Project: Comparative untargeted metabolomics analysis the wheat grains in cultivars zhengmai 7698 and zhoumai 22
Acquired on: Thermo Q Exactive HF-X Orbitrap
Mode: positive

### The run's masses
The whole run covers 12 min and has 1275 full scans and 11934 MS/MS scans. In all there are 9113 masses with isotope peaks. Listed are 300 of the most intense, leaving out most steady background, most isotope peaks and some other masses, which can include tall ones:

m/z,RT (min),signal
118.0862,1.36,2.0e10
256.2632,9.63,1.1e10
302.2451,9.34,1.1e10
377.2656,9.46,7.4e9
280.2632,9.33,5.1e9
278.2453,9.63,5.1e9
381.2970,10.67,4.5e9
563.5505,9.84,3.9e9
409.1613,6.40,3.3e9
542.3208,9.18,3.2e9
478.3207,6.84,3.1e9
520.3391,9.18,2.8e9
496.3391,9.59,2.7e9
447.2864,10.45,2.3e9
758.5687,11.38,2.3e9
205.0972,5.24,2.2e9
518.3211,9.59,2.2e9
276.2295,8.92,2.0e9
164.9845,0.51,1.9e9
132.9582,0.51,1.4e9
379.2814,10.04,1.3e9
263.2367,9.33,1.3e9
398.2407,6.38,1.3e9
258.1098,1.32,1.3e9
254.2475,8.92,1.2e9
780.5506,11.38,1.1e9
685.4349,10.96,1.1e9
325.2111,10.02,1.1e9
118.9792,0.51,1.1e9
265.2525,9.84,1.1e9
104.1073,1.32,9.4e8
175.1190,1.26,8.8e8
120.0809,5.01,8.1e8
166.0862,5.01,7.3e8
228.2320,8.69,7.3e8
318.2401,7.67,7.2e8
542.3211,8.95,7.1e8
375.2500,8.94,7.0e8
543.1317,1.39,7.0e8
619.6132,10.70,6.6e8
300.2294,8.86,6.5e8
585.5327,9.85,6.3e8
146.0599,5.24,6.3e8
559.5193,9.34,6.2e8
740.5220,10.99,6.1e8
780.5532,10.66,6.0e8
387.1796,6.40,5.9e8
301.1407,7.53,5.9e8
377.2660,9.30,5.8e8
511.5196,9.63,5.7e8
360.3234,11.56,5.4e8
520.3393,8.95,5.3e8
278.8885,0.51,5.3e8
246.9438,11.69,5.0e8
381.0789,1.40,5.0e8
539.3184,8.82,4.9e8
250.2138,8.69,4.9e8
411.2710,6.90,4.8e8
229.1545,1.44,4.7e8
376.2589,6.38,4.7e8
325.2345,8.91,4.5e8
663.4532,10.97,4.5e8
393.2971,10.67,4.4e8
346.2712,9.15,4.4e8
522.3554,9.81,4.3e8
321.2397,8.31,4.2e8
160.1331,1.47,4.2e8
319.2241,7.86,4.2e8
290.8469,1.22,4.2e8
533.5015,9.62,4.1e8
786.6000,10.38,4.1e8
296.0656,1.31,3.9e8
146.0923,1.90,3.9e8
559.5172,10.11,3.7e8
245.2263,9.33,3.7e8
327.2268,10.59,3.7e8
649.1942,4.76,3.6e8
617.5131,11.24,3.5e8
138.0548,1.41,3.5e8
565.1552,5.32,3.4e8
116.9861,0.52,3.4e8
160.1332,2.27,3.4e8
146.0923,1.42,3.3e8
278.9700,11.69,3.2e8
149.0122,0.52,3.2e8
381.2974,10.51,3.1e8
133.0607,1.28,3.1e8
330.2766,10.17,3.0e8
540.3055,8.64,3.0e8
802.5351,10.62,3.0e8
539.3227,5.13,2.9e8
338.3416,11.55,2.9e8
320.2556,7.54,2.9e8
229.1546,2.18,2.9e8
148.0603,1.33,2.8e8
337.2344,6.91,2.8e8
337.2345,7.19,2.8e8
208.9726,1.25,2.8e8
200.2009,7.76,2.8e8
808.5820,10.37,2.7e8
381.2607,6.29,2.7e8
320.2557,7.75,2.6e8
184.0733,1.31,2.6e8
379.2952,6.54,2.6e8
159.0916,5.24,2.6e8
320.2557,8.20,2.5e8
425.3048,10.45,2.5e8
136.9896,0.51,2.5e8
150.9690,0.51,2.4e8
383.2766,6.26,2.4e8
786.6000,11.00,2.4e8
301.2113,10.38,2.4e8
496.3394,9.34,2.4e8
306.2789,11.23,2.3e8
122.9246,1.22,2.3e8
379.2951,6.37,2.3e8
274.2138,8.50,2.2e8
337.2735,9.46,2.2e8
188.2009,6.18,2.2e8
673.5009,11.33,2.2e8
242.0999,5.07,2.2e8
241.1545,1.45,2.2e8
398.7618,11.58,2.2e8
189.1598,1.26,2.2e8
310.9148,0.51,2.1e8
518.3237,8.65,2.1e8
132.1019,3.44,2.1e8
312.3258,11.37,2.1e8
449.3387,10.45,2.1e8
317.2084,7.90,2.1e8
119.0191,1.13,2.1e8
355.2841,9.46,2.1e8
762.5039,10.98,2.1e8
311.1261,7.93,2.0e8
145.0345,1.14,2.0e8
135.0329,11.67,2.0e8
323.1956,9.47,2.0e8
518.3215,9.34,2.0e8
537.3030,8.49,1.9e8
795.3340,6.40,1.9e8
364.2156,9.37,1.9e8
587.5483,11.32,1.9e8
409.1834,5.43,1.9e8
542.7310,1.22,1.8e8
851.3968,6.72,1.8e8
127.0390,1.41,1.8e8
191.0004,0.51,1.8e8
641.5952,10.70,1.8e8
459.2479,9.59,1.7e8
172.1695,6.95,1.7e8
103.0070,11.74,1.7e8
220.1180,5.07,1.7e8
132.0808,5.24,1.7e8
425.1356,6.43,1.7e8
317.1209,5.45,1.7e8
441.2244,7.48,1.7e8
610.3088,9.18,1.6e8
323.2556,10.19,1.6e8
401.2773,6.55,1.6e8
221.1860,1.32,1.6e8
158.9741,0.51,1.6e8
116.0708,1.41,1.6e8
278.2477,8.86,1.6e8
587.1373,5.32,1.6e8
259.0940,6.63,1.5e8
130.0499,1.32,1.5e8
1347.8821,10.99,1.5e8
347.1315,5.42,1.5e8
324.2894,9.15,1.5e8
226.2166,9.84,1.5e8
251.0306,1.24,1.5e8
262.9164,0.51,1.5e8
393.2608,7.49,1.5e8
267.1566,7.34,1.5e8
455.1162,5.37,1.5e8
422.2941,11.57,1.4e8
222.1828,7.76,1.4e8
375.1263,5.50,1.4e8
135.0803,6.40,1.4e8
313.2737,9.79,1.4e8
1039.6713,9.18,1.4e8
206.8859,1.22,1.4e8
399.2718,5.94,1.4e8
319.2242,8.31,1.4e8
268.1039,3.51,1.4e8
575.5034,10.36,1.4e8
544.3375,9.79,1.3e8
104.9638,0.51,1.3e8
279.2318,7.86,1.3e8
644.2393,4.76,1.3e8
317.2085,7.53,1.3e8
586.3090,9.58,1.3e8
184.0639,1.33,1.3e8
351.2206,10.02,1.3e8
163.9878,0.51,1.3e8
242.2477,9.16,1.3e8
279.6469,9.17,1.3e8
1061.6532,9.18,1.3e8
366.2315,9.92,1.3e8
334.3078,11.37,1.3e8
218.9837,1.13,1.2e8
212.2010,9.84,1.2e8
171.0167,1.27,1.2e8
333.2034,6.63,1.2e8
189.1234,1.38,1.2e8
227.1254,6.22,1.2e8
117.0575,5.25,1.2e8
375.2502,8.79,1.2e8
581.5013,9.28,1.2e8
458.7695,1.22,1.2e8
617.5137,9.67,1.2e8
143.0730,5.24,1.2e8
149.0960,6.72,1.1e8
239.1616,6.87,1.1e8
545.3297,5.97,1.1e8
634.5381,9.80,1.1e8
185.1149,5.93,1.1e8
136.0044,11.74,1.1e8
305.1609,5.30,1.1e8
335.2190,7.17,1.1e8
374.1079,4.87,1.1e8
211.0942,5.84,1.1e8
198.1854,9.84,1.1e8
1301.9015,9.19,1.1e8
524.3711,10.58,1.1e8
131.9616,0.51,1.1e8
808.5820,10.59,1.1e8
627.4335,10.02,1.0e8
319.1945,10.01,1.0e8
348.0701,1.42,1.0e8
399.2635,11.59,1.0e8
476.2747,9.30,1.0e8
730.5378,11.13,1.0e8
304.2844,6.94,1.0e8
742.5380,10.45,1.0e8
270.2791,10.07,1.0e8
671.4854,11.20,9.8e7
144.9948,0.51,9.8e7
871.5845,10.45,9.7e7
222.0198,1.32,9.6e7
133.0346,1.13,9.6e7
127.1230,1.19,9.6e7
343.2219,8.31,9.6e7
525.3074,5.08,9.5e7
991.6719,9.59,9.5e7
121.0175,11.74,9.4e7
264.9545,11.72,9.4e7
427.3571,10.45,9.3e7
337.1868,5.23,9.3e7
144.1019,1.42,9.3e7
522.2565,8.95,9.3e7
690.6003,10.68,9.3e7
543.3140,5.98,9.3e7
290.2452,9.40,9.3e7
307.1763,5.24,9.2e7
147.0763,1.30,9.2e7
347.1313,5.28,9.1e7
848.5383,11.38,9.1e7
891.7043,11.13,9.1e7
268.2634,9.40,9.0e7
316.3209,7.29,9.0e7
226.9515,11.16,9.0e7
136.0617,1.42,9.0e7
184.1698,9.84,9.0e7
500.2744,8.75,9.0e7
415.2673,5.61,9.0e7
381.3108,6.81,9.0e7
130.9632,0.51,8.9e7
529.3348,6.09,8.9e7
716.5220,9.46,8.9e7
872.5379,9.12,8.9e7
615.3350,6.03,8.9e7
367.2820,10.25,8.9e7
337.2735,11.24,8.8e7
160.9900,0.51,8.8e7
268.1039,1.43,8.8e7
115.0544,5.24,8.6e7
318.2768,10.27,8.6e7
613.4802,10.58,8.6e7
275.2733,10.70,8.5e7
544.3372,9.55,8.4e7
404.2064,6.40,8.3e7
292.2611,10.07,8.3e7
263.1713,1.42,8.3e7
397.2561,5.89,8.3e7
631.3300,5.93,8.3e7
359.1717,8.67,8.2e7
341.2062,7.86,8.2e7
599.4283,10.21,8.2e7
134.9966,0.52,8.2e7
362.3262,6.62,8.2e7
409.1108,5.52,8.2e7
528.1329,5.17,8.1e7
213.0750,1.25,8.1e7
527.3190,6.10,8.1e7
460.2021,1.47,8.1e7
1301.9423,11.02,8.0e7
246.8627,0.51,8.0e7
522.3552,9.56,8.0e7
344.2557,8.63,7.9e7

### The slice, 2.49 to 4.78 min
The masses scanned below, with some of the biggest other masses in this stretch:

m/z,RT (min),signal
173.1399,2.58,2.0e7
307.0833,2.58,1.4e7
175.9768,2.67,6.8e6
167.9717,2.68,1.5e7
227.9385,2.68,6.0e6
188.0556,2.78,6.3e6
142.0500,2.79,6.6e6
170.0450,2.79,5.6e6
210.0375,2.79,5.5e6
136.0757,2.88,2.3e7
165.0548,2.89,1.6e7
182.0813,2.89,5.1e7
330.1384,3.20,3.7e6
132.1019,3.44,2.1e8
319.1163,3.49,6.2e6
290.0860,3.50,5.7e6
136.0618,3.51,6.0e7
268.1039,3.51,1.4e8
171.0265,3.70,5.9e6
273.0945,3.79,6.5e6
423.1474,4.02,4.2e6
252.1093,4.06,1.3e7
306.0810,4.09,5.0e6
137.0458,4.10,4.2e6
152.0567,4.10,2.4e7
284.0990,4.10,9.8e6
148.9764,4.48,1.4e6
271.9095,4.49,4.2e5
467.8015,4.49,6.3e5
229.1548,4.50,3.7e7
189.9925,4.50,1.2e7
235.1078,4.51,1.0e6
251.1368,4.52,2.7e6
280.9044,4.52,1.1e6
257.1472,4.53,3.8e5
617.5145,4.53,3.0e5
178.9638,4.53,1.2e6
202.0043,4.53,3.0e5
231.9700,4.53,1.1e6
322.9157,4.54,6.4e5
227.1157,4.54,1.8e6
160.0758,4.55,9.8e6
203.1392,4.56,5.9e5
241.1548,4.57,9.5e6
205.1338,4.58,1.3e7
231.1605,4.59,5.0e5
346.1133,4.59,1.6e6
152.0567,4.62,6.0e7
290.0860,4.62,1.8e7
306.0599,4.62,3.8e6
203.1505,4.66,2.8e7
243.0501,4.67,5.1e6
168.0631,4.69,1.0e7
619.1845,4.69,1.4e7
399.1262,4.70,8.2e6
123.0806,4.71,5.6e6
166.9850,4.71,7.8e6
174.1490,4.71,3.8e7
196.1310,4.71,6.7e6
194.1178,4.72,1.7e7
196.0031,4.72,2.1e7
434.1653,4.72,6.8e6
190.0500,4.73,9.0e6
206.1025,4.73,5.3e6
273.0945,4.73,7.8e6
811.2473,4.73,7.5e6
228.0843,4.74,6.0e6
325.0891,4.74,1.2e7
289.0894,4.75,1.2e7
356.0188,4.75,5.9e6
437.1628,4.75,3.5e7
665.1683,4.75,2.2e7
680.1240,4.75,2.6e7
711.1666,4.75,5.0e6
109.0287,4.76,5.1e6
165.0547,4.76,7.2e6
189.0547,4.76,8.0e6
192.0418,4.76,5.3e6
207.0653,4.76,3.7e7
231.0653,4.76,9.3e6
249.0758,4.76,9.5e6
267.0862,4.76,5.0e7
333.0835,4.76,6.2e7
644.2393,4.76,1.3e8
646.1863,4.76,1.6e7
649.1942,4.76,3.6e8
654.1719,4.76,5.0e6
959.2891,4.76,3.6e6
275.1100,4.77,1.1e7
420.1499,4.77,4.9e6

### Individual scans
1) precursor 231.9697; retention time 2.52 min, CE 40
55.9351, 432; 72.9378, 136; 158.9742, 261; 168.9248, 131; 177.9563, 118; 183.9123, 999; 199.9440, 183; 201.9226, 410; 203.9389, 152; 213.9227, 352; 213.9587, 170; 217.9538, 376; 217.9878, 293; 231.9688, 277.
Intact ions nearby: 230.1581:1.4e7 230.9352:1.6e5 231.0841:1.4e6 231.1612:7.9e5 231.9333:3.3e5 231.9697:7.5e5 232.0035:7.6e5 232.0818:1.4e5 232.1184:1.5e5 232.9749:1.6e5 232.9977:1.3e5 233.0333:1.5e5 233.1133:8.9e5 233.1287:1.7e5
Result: Likely inorganic or metal-containing ion. (p = 0.80) The spectrum may be mixed.

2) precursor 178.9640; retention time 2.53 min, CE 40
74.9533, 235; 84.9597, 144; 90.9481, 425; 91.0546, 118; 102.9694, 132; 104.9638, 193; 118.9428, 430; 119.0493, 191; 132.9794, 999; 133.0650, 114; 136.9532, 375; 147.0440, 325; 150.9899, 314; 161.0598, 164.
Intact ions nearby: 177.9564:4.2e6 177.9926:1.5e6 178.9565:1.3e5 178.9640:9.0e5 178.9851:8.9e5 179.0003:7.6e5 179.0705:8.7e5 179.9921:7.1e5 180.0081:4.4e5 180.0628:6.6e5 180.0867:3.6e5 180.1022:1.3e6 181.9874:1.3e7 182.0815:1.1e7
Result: Likely inorganic or metal-containing ion. (p = 0.80) The spectrum may be mixed.

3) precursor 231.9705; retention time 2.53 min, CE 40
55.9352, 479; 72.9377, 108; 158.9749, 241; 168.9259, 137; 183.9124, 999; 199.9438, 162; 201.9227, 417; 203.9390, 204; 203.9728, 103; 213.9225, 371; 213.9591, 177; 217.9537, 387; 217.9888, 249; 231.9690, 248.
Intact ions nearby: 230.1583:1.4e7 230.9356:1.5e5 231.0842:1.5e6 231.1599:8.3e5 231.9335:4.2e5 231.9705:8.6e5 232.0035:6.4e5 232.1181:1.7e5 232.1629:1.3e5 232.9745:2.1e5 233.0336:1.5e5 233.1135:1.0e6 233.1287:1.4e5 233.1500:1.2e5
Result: Likely inorganic or metal-containing ion. (p = 0.80) The spectrum may be mixed.

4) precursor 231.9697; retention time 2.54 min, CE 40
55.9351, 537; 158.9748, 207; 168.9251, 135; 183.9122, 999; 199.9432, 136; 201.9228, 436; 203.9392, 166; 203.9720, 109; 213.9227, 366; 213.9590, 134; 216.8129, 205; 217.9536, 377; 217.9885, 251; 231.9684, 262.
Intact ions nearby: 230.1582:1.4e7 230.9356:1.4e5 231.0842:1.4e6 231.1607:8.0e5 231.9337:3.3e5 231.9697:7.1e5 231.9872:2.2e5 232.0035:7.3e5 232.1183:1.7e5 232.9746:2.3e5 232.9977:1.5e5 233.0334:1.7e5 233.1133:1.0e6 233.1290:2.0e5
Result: Likely inorganic or metal-containing ion. (p = 0.80) The spectrum may be mixed.

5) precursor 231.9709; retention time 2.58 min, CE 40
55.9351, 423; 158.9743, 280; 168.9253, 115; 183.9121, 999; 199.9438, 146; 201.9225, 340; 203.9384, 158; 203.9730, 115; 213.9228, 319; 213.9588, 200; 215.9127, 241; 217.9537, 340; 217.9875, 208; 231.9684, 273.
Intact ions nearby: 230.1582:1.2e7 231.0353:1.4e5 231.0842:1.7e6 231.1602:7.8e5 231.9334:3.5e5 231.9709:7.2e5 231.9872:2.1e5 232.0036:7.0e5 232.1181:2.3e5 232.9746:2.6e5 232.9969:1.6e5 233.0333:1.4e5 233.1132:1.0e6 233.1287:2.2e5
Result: Likely inorganic or metal-containing ion. (p = 0.80) The spectrum may be mixed.

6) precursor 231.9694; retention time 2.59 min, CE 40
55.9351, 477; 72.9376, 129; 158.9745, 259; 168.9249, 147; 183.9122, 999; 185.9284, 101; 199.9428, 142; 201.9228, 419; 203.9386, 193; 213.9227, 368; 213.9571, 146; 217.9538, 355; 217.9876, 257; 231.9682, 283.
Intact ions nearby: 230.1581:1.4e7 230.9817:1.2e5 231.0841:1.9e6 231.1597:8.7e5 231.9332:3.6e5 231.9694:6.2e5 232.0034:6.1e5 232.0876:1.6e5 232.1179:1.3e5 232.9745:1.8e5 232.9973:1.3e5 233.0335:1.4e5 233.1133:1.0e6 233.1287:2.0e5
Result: Likely inorganic or metal-containing ion. (p = 0.80) The spectrum may be mixed.

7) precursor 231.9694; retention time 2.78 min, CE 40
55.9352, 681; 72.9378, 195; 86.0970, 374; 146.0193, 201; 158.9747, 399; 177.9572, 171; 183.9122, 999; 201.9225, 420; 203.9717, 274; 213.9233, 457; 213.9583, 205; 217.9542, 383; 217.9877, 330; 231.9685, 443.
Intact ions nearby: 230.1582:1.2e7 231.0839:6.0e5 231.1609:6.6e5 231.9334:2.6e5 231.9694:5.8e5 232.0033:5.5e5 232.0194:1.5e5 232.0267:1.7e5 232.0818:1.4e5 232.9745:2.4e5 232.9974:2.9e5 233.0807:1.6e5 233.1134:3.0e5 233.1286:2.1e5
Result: Likely inorganic or metal-containing ion. (p = 0.80) The spectrum may be mixed.

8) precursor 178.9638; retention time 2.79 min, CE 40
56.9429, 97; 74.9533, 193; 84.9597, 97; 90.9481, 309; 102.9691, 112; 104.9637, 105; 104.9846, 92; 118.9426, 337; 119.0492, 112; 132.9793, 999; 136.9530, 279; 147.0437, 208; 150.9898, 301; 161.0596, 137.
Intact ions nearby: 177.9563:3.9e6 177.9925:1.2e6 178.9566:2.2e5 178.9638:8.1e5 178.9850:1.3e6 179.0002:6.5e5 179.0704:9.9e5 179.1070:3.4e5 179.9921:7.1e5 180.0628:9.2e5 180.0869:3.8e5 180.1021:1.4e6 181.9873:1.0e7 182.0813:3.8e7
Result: Likely inorganic or metal-containing ion. (p = 0.80) The spectrum may be mixed.

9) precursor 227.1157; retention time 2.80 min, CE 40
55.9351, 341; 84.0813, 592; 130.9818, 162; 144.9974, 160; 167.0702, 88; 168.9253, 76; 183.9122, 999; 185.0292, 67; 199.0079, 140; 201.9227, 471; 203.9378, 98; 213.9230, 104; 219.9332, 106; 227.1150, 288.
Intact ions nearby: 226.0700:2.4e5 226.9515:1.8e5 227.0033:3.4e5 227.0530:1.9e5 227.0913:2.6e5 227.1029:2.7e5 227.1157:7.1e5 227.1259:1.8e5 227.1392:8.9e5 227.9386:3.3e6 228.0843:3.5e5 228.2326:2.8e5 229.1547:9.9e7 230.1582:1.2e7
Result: Composition C12H16N2NaO+; not identified further. Another ion of the same compound would help confirm this. Some main peaks are unassigned, so the spectrum may be mixed. The spectrum may be mixed.

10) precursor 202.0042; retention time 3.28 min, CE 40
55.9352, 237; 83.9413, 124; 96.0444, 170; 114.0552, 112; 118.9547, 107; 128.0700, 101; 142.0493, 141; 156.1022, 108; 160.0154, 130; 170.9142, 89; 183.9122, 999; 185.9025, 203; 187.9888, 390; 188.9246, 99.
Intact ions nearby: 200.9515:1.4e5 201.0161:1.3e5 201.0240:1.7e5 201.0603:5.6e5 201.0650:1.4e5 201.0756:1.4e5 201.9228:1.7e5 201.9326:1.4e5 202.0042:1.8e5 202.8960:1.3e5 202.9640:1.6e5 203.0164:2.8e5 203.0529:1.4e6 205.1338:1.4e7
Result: Unassigned. The spectrum may be mixed.

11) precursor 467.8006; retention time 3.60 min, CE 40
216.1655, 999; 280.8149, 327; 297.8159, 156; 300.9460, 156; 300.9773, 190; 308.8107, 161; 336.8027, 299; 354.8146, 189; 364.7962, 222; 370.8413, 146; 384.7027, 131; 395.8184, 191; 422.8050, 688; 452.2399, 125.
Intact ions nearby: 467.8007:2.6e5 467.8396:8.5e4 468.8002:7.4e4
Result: Likely inorganic or metal-containing ion. (p = 0.65)

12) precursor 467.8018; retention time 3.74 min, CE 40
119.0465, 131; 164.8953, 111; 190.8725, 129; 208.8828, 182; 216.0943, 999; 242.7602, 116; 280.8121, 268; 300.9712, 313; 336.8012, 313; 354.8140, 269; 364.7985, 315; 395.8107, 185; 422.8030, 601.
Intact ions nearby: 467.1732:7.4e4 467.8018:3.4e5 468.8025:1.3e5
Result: Likely inorganic or metal-containing ion. (p = 0.65)

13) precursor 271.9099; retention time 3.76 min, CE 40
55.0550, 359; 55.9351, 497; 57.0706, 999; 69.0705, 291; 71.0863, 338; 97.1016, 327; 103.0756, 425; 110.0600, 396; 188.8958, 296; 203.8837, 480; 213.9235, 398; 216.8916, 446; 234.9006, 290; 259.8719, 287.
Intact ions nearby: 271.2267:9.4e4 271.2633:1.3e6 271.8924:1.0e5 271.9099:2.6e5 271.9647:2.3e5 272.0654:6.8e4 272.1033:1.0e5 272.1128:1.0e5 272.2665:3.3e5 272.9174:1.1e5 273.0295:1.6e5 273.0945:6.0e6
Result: Likely inorganic or metal-containing ion. (p = 0.80) The spectrum may be mixed.

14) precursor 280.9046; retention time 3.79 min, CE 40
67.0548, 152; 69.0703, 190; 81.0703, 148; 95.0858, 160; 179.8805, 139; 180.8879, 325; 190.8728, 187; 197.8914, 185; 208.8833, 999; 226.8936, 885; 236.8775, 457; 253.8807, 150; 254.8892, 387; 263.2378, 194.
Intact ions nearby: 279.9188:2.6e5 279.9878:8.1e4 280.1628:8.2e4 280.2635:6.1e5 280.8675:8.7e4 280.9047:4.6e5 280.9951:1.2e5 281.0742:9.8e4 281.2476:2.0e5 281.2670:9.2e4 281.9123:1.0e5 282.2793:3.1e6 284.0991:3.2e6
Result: Likely inorganic or metal-containing ion. (p = 0.80) The spectrum may be mixed.

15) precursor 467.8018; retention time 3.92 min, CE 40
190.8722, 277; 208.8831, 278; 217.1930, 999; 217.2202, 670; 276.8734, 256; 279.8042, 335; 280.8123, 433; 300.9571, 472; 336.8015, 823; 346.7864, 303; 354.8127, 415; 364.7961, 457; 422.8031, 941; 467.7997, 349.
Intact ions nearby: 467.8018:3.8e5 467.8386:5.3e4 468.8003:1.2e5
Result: Likely inorganic or metal-containing ion. (p = 0.80)

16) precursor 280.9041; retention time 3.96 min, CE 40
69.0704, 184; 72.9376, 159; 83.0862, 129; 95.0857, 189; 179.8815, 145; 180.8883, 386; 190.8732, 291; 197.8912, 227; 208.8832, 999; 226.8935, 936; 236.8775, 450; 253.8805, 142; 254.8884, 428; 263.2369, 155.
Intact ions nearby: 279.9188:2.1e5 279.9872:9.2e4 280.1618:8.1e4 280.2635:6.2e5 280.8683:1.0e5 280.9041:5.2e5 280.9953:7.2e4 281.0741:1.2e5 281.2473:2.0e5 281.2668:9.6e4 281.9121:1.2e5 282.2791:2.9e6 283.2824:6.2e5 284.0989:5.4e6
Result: Likely inorganic or metal-containing ion. (p = 0.80) The spectrum may be mixed.

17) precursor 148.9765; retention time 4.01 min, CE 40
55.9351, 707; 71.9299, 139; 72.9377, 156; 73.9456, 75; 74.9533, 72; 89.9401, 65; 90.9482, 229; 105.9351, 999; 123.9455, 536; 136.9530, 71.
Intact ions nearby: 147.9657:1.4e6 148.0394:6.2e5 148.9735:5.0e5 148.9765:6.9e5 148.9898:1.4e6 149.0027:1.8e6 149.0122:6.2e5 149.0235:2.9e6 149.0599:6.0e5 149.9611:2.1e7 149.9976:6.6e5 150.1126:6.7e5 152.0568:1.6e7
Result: Likely inorganic or metal-containing ion. (p = 0.80) The spectrum may be mixed.

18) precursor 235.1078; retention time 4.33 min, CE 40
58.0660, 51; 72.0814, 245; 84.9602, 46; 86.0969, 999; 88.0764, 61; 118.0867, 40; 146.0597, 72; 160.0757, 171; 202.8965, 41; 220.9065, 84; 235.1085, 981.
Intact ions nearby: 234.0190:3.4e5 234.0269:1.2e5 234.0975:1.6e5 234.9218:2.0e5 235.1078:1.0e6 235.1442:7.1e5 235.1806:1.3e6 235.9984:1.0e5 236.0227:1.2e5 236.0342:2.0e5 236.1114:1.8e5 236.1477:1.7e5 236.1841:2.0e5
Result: C12H15N2O3+; most likely C12H14N2O3 as [M+H]+. No structure assigned. The spectrum may be mixed.

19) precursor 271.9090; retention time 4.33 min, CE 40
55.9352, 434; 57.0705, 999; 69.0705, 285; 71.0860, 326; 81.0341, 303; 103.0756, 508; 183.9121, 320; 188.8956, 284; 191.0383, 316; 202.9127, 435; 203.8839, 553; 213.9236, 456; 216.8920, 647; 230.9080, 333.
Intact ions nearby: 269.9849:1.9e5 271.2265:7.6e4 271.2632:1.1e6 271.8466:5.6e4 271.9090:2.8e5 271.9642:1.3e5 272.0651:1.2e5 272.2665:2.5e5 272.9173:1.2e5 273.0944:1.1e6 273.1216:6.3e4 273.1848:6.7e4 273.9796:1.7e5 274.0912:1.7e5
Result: Likely inorganic or metal-containing ion. (p = 0.80) The spectrum may be mixed.

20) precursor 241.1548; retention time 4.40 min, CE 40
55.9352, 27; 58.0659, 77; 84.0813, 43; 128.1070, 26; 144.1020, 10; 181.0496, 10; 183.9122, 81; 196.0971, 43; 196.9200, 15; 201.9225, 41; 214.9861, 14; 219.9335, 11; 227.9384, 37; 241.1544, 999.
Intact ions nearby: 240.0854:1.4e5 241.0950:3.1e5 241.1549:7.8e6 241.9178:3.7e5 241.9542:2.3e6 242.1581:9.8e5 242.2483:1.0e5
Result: Tentative composition C12H21N2O3+.

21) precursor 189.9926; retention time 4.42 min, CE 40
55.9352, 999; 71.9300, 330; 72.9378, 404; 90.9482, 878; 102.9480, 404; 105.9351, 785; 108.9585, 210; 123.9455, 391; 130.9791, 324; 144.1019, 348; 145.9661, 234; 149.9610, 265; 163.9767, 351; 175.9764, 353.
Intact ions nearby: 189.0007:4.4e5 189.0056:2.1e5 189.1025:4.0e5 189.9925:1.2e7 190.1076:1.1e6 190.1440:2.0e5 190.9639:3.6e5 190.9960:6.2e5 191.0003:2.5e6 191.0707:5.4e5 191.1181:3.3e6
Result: Likely inorganic or metal-containing ion. (p = 0.80)

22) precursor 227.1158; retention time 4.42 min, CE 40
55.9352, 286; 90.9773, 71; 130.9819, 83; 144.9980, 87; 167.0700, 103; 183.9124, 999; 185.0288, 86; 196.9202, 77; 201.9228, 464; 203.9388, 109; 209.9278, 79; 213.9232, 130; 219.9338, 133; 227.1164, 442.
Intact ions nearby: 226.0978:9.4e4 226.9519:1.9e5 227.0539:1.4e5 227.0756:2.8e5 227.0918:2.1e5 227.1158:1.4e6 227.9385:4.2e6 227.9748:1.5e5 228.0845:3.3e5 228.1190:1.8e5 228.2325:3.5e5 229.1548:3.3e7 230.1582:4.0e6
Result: Composition C12H16N2NaO+; not identified further. Another ion of the same compound would help confirm this. Some main peaks are unassigned, so the spectrum may be mixed.

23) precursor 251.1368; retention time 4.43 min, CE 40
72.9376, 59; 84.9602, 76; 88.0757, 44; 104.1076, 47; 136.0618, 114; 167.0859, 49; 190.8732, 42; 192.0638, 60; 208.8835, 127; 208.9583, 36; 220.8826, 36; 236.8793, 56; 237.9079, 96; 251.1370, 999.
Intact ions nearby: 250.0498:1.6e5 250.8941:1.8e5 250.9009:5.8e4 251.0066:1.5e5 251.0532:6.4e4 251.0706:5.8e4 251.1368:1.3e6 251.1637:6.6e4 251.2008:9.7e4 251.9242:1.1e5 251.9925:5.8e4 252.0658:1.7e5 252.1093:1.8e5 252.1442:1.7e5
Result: Composition C11H20N2NaO3+; not identified further. Another ion of the same compound would help confirm this.

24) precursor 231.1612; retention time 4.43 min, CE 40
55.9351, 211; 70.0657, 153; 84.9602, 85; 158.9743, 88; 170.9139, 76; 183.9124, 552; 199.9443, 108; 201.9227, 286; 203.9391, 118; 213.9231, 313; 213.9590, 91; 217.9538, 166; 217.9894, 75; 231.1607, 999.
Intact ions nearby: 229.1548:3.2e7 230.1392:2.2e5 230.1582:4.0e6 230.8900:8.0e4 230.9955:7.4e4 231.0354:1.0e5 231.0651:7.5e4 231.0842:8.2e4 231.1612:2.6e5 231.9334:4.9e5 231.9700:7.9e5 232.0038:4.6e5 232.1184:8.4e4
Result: Tentative composition C11H21N2O3+. The selected precursor is its M+2 isotope peak. The spectrum may be mixed.

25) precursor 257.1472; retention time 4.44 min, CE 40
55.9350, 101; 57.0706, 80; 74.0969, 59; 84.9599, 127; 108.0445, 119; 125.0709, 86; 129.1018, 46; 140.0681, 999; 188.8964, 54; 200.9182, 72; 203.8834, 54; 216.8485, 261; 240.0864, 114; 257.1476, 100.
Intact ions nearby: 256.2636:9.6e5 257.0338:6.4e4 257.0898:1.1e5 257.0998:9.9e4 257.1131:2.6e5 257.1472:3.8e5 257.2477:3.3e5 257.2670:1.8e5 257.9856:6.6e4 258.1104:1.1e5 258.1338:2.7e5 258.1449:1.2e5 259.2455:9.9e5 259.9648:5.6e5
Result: Composition C10H22N2NaO4+; not identified further. This scan alone may not settle the call. (p = 0.95) The spectrum may be mixed.
Peaks: 57.0706 C4H9+; 74.0969 C4H12N+ (C6H10NNaO4 lost); 108.0445 C6H6NO+; 125.0709 C6H9N2O+; 129.1018 C6H13N2O+ (C4H9NaO3 lost); 140.0681 C5H11NNaO2+ (C5H11NO2 lost); 257.1476 precursor

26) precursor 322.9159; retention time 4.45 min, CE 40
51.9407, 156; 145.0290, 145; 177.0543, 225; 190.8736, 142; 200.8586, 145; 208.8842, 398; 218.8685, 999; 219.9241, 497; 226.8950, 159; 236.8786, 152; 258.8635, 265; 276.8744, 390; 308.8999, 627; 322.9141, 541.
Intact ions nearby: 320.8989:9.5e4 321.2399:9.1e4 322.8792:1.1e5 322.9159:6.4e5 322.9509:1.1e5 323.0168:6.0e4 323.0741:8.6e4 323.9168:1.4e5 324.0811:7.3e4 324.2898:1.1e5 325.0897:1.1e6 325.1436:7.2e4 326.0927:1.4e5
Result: Likely inorganic or metal-containing ion. (p = 0.80)

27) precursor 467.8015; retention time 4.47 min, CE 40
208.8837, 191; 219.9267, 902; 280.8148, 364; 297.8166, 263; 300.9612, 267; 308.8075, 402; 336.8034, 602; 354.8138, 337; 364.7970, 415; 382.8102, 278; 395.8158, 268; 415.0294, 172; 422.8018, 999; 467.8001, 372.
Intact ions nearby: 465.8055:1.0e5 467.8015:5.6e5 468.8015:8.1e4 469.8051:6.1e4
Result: Likely inorganic or metal-containing ion. (p = 0.80)

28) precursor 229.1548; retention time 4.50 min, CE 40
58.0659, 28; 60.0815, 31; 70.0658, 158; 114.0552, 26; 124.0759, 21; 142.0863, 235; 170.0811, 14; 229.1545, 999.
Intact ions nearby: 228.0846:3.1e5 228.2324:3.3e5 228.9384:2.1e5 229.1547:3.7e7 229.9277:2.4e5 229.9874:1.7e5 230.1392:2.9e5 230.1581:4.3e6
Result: [M]+ of C11H21N2O3, probably Tmap, CC(C(=O)N1CCCC1C(=O)[O-])[N+](C)(C)C. (p = 0.71). Likely class: Carboxylic acids and derivatives.
Peaks: 58.0659 C3H8N+ (C8H13NO3 lost); 60.0815 C3H10N+ protonated trimethylamine; 70.0658 C4H8N+ pyrrolinium (proline/pyrrolidine immonium); 114.0552 C5H8NO2+ (C6H13NO lost); 124.0759 C7H10NO+ (C4H11NO2 lost); 142.0863 C7H12NO2+ (C4H9NO lost); 170.0811 C8H12NO3+ (C3H9N lost); 229.1545 precursor
Structure candidates for C11H20N2O3 [M]+, most likely first: Tmap, CC(C(=O)N1CCCC1C(=O)[O-])[N+](C)(C)C, p=0.71; not listed, p=0.29

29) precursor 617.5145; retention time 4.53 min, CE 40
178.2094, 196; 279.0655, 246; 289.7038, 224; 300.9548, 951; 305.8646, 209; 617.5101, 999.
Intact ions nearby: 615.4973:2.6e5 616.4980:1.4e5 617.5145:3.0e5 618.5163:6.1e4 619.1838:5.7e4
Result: Likely inorganic or metal-containing ion. (p = 0.65)

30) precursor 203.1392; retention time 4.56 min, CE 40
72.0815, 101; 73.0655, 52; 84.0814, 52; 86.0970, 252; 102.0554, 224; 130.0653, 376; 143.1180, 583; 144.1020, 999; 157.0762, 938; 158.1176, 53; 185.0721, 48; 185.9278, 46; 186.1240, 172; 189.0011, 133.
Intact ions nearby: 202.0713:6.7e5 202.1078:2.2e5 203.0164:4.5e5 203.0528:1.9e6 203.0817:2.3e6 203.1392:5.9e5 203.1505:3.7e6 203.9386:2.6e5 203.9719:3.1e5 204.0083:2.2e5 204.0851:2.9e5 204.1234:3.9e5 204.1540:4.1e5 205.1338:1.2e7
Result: C9H19N2O3+; most likely C9H18N2O3 as [M+H]+. No structure assigned. (p = 0.71) Likely class: Carboxylic acids and derivatives. The spectrum may be mixed.
Peaks: 72.0815 C4H10N+ (C5H9NO3 lost); 73.0655 C4H9O+ (C5H10N2O2 lost); 84.0814 C5H10N+ (C4H9NO3 lost); 86.0970 C5H12N+ (C4H7NO3 lost); 102.0554 C4H8NO2+ (C5H11NO lost); 143.1180 C7H15N2O+ (C2H4O2 lost); 144.1020 C7H14NO2+ (C2H5NO lost); 158.1176 C8H16NO2+ (CH3NO lost)
Structure candidates for C9H18N2O3 [M+H]+, most likely first: 5-amino-2-(butylamino)-5-oxopentanoic acid, CCCCNC(CCC(N)=O)C(=O)O, p=0.15; not listed, p=0.85

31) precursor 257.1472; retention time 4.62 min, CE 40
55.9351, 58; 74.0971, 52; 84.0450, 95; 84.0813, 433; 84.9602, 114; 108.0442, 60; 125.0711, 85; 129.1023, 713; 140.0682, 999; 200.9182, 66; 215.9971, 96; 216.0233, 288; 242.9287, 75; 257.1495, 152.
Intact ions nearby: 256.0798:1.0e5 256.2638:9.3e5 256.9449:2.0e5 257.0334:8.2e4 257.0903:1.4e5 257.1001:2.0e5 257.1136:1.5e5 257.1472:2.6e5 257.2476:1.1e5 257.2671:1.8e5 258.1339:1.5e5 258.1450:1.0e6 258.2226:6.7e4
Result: Tentative composition C10H22N2NaO4+. This spectrum alone may not be enough to confirm it. (p = 0.82) The spectrum may be mixed.
Peaks: 74.0971 C4H12N+ (C6H10NNaO4 lost); 84.0450 C4H6NO+; 84.0813 C5H10N+ (C5H12NNaO4 lost); 108.0442 C6H6NO+; 125.0711 C6H9N2O+; 129.1023 C6H13N2O+ (C4H9NaO3 lost); 140.0682 C5H11NNaO2+ (C5H11NO2 lost); 257.1495 precursor

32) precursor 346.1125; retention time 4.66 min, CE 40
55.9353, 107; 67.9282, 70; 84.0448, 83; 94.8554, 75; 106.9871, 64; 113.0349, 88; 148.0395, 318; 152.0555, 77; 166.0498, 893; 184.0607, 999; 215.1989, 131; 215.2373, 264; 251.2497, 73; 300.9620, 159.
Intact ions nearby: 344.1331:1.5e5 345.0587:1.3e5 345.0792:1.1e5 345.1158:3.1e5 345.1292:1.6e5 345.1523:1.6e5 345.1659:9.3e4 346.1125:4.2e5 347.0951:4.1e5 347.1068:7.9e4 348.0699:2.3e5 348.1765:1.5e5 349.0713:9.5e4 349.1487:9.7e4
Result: C14H20NO9+; most likely C14H19NO9 as [M+H]+. No structure assigned. (p = 0.94).
Peaks: 84.0448 C4H6NO+; 148.0395 C8H6NO2+ (C6H14O7 lost); 152.0555 C4H10NO5+ (C10H10O4 lost); 166.0498 C8H8NO3+ (C6H12O6 lost); 184.0607 C8H10NO4+ (C6H10O5 lost)

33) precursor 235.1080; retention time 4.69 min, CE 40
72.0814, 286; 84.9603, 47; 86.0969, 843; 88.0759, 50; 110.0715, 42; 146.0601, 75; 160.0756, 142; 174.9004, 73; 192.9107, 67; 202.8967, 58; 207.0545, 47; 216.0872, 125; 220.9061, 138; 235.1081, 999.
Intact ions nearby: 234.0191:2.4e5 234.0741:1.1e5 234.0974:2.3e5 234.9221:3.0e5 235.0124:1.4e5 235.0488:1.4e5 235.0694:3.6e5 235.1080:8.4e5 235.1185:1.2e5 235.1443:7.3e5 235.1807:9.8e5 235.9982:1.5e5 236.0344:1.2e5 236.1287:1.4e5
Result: Composition C12H15N2O3+; not identified further. This scan alone may not settle the call. The spectrum may be mixed.

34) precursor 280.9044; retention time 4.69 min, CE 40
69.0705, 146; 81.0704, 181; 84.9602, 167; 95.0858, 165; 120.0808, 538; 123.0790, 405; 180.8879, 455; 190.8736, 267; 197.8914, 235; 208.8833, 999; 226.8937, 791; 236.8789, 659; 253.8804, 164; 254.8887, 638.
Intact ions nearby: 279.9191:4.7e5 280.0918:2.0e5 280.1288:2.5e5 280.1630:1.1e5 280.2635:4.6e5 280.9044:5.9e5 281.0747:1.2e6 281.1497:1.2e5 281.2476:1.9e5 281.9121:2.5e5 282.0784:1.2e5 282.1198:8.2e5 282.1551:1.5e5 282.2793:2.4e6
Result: Likely inorganic or metal-containing ion. (p = 0.80) The spectrum may be mixed.

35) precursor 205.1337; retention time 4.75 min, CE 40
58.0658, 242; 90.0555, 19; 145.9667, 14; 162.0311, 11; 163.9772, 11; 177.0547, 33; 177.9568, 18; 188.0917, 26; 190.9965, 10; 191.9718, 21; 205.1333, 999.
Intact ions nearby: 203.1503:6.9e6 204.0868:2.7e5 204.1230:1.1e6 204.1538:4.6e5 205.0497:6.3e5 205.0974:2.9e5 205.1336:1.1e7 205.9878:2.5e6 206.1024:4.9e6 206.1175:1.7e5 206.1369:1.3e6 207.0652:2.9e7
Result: Tentative composition C12H17N2O+. This spectrum alone may not be enough to confirm it. (p = 0.83).
Peaks: 58.0658 C3H8N+ (C9H9NO lost); 205.1333 precursor
Structure candidates for C12H16N2O [M+H]+, most likely first: N-Methylcytisine, CN1CC2CC(C1)c1cccc(=O)n1C2, p=0.36; not listed, p=0.64

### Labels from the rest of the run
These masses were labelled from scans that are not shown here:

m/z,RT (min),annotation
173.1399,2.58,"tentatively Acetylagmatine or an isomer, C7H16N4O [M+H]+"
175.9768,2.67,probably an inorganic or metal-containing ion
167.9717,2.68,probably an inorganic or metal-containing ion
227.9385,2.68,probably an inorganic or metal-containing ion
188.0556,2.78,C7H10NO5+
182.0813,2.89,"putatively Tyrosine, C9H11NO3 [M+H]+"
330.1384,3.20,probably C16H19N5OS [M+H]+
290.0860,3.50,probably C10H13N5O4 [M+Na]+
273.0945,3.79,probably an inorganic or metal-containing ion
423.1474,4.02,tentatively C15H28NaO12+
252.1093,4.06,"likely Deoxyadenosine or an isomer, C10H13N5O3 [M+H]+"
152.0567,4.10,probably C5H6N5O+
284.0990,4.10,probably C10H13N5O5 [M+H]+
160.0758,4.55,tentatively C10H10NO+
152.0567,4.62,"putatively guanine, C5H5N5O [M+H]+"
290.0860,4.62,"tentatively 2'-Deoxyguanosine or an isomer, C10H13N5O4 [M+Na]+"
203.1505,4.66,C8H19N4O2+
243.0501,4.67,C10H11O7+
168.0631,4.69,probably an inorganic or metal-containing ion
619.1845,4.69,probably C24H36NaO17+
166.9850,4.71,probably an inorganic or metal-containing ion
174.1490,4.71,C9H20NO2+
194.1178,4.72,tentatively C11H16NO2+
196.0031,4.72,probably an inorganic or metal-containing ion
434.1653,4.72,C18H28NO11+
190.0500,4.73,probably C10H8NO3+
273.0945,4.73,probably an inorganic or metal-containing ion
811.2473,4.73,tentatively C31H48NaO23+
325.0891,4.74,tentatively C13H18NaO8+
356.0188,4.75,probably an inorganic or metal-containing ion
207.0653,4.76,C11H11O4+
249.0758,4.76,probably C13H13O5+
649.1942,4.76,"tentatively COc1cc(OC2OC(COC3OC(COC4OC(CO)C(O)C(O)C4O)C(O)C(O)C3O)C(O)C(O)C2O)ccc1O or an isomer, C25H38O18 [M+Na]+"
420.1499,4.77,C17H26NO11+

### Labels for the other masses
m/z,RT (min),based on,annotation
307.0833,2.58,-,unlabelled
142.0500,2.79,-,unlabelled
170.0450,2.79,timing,probably [M+H-H2O]+ of the molecule that gives 188.0556 (C7H9NO5)
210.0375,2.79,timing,probably [M+Na]+ of the molecule that gives 188.0556 (C7H9NO5)
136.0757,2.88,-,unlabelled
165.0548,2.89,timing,probably [M+H-NH3]+ of the molecule that gives 182.0813 (putatively Tyrosine)
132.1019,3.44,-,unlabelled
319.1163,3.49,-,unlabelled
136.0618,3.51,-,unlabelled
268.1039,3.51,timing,probably [M+H]+ of the molecule that gives 290.0860 (C10H13N5O4)
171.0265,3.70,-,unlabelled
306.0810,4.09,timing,probably [M+Na]+ of the molecule that gives 284.0990 (C10H13N5O5)
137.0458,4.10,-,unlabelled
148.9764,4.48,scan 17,probably an inorganic or metal-containing ion
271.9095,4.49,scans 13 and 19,probably an inorganic or metal-containing ion
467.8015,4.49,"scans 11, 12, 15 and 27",probably an inorganic or metal-containing ion
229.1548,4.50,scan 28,"likely Tmap, C11H21N2O3 [M]+"
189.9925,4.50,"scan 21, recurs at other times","probably an inorganic or metal-containing ion (perhaps background, or a peak's tail)"
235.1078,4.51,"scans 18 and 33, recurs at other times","probably C12H14N2O3 [M+H]+ (the spectrum may be mixed) (perhaps background, or a peak's tail)"
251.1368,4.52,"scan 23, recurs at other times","probably C11H20N2NaO3+ (perhaps background, or a peak's tail)"
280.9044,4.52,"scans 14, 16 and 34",probably an inorganic or metal-containing ion
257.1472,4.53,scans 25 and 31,probably C10H22N2NaO4+ (the spectrum may be mixed)
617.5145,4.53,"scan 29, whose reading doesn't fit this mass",unlabelled
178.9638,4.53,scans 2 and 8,probably an inorganic or metal-containing ion
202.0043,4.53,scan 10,unlabelled
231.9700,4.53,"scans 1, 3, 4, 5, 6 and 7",probably an inorganic or metal-containing ion
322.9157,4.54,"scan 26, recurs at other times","probably an inorganic or metal-containing ion (perhaps background, or a peak's tail)"
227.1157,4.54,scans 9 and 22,probably C12H16N2NaO+ (the spectrum may be mixed)
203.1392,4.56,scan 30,probably C9H18N2O3 [M+H]+ (the spectrum may be mixed)
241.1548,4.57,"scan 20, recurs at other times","tentatively C12H21N2O3+ (perhaps background, or a peak's tail)"
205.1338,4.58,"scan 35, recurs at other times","tentatively C12H17N2O+ (perhaps background, or a peak's tail)"
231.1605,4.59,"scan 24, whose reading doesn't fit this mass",unlabelled
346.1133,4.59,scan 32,probably C14H19NO9 [M+H]+
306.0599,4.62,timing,probably [M+K]+ of the molecule that gives 290.0860 (tentatively 2'-Deoxyguanosine or an isomer)
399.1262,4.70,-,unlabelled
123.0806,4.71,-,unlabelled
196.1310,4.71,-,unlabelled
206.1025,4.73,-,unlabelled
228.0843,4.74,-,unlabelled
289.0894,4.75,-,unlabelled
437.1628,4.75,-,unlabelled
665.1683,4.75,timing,probably [M+K]+ of the molecule that gives 649.1942 (C25H38O18)
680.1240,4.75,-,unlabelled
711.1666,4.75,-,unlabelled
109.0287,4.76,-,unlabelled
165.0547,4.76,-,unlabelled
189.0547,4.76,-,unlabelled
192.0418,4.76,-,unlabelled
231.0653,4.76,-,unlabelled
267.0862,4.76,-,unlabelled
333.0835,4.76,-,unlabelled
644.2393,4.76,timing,probably [M+NH4]+ of the molecule that gives 649.1942 (C25H38O18)
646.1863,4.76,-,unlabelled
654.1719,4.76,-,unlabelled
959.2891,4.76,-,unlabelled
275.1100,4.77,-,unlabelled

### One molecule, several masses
- At 2.78 min, 3 masses probably come from one molecule, C7H9NO5: 188.0556 [M+H]+, 210.0375 [M+Na]+ and 170.0450 [M+H-H2O]+.
- At 2.89 min, 2 masses probably come from one molecule, putatively Tyrosine (C9H11NO3): 182.0813 [M+H]+ and 165.0548 [M+H-NH3]+.
- At 3.50 min, 2 masses probably come from one molecule, C10H13N5O4: 290.0860 [M+Na]+ and 268.1039 [M+H]+.
- At 4.10 min, 2 masses probably come from one molecule, C10H13N5O5: 284.0990 [M+H]+ and 306.0810 [M+Na]+.
- At 4.62 min, 2 masses probably come from one molecule, tentatively 2'-Deoxyguanosine or an isomer (C10H13N5O4): 290.0860 [M+Na]+ and 306.0599 [M+K]+.
- At 4.76 min, 3 masses probably come from one molecule, tentatively COc1cc(OC2OC(COC3OC(COC4OC(CO)C(O)C(O)C4O)C(O)C(O)C3O)C(O)C(O)C2O)ccc1O or an isomer (C25H38O18): 649.1942 [M+Na]+, 644.2393 [M+NH4]+ and 665.1683 [M+K]+.